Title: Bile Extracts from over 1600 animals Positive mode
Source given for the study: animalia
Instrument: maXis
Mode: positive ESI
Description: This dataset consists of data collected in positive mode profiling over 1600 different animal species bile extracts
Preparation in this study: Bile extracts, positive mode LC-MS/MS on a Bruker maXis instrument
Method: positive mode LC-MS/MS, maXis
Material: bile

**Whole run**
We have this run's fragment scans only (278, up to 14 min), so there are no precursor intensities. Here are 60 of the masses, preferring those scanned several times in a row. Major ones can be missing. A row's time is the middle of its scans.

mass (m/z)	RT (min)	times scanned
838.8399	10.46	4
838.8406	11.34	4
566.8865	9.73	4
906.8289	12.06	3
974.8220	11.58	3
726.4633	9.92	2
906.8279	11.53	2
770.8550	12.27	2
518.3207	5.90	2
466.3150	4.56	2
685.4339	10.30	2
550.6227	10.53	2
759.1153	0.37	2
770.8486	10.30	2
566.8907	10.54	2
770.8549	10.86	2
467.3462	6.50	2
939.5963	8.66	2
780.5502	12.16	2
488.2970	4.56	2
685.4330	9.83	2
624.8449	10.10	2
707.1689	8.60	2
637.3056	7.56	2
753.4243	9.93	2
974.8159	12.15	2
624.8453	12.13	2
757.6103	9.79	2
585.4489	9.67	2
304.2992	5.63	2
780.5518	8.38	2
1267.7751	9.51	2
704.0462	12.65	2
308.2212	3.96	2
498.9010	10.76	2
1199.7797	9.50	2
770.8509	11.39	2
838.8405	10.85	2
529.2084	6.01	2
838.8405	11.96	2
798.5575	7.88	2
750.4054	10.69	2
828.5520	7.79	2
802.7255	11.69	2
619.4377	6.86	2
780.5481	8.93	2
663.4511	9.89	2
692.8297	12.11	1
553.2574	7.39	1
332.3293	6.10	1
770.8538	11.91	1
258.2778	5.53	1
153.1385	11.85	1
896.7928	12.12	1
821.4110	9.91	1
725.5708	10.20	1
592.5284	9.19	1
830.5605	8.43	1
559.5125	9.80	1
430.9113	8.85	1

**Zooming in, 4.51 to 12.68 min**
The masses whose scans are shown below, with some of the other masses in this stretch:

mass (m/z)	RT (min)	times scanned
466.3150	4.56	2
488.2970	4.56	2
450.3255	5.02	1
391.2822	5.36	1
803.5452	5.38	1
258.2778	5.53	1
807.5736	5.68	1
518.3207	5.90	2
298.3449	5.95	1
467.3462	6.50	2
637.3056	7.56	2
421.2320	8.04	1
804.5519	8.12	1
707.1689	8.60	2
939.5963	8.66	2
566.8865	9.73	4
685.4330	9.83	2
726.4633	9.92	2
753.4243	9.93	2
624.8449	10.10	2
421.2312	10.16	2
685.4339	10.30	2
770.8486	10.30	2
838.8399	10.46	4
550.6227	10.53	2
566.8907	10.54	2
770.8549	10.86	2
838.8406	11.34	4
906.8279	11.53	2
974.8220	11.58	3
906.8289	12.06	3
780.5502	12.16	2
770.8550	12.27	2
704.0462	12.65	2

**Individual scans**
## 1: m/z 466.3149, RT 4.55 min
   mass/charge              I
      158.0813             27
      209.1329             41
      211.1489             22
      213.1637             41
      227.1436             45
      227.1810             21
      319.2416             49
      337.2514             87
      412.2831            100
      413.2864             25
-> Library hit: glycocholic acid; C26H43NO6; [M+H]+; C1C(O)C2C(CC(O)C3(C)C(C(C)CCC(=O)NCC(=O)O)CCC23)C2(C)CCC(O)CC12. Regioisomers cannot be ruled out by MS2.
Peaks: 412.2831 = C26H38NO3+ (loss of 3 H2O); 337.2514 = C24H33O+; 319.2416 = C24H31+; 227.1436 = C16H19O+; 213.1637 = C16H21+; 211.1489 = C16H19+; 209.1329 = C16H17+; 158.0813 = C7H12NO3+ from *C(C)CCC(=O)NCC(=O)O

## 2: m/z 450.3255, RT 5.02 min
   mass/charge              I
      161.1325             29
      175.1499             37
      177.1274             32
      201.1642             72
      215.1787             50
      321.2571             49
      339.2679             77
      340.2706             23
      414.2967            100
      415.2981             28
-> Small ions: 161.1325 C12H17+. No formula scored well. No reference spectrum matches.

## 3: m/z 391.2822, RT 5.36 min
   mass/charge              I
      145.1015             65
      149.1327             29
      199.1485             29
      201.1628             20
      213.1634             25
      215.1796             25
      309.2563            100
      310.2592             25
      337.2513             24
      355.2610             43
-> Level 2: 12-Ketolithocholic acid | C24H38O4 | [M+H]+ | CC(CCC(=O)O)C1CCC2C3CCC4CC(O)CCC4(C)C3CC(=O)C12C.
Peaks: 337.2513 = C24H33O+ (loss of 3 H2O); 309.2563 = C23H33+; 215.1796 = C16H23+; 213.1634 = C16H21+; 201.1628 = C15H21+; 199.1485 = C15H19+; 149.1327 = C11H17+; 145.1015 = C11H13+

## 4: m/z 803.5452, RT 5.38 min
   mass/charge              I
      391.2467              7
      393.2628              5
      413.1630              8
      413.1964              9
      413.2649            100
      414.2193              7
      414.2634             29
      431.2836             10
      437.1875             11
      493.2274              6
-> Ion formula C48H76NaO8+; adduct and structure open. Likely class: Steroids and steroid derivatives.
Peaks: 414.2634 = C22H38O7+•; 413.2649 = C24H38NaO4+; 413.1964 = C24H29O6+

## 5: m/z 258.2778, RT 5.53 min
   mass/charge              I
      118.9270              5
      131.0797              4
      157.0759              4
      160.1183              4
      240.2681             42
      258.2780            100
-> C16H36NO+; most likely C16H35NO as [M+H]+. No structure assigned.
Peaks: 258.2780 = C16H36NO+ precursor; 240.2681 = C16H34N+ (loss of H2O)
Chance of each structure for C16H35NO [M+H]+: 16-aminohexadecan-1-ol, NCCCCCCCCCCCCCCCCO, p=0.22; 1-aminohexadecan-2-ol, CCCCCCCCCCCCCCC(O)CN, p=0.06; other, p=0.72

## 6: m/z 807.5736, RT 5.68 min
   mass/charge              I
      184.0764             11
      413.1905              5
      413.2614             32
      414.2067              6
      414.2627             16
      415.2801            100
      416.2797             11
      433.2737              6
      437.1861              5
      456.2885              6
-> Ion formula C48H80NaO8+; adduct and structure open. Likely class: Steroids and steroid derivatives.
Peaks: 433.2737 = C29H37O3+; 415.2801 = C24H40NaO4+

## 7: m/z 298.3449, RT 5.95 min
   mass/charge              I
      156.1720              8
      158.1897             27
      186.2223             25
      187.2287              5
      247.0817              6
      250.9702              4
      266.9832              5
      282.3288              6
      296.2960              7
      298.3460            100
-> Ranked ion formulas (unconfirmed): C20H44N+ 0.50. Assuming C20H44N+: assigned product ions: 186.2223 C12H28N+, 158.1897 C10H24N+. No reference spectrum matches.

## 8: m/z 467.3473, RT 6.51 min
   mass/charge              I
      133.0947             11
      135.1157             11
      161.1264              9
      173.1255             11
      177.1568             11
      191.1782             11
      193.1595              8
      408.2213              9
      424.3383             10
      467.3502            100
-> Tentative composition C29H48NaO3+. This ion alone may not settle the call.

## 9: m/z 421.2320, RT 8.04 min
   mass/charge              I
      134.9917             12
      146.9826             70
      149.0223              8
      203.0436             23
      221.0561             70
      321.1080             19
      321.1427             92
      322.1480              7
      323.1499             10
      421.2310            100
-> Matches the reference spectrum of Tri(butoxyethyl)phosphate. Formula C18H39O7P, ion [M+Na]+, structure O(CCCC)CCOP(=O)(OCCOCCCC)OCCOCCCC. Class: Organic phosphoric acids and derivatives.
Peaks: 421.2310 = C18H39NaO7P+ precursor; 321.1427 = C12H27NaO6P+; 203.0436 = C6H13NaO4P+; 146.9826 = C2H5NaO4P+

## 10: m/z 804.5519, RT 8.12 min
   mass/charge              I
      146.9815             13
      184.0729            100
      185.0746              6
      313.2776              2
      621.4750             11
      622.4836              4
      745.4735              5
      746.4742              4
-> Lipid PC 38:7 (C46H78NO8P, [M+H]+); chains and positions are not fixed.
Peaks: 184.0729 = C5H15NO4P+

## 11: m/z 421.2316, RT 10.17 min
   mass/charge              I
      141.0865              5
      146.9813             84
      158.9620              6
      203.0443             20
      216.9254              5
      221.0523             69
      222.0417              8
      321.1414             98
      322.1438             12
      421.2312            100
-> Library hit: Tri(butoxyethyl)phosphate; C18H39O7P; [M+Na]+; CCCCOCCOP(=O)(OCCOCCCC)OCCOCCCC.
Peaks: 421.2312 = C18H39NaO7P+ precursor; 203.0443 = C6H13NaO4P+; 146.9813 = C2H5NaO4P+

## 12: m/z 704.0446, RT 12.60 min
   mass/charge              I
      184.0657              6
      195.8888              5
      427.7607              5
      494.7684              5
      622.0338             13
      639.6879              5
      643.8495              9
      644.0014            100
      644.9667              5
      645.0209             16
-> Formula C19H21ClF3N3O20 ([M+H]+), rings plus double bonds: 9. No structure assigned.
Peaks: 645.0209 = C18H19ClF3NO19+•; 644.9667 = C16H13ClF3N2O20+ (loss of C3H9N); 644.0014 = C17H16ClF3N2O19+•

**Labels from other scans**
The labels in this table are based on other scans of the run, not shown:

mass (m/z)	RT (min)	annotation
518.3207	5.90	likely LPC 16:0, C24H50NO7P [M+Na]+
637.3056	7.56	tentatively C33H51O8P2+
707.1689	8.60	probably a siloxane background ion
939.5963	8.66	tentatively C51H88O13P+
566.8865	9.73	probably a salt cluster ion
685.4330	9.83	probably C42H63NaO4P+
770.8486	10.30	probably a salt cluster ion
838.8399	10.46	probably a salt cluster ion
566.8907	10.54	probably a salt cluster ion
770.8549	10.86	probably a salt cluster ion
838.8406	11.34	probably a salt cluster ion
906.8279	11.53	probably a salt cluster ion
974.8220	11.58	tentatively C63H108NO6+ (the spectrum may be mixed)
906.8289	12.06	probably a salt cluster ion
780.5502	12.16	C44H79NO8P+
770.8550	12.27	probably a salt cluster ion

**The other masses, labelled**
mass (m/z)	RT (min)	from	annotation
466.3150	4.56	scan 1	putatively glycocholic acid, C26H43NO6 [M+H]+
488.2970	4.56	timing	probably [M+Na]+ of the molecule that gives 466.3150 (putatively glycocholic acid)
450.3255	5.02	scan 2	no label
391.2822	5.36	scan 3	putatively 12-Ketolithocholic acid, C24H38O4 [M+H]+
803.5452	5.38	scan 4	C48H76NaO8+
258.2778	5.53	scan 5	probably C16H35NO [M+H]+
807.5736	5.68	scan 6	C48H80NaO8+
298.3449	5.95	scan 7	no label
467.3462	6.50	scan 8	tentatively C29H48NaO3+
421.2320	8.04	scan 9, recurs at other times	putatively Tri(butoxyethyl)phosphate, C18H39O7P [M+Na]+, usually a lab contaminant (perhaps background, or a peak's tail)
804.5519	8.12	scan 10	PC 38:7, C46H78NO8P [M+H]+
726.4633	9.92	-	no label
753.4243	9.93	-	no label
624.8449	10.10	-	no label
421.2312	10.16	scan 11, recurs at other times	putatively Tri(butoxyethyl)phosphate, C18H39O7P [M+Na]+, usually a lab contaminant (perhaps background, or a peak's tail)
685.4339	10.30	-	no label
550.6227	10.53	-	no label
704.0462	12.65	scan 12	probably C19H21ClF3N3O20 [M+H]+

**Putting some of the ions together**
- At 4.56 min, 2 masses probably come from one molecule, putatively glycocholic acid (C26H43NO6): 466.3150 [M+H]+ and 488.2970 [M+Na]+.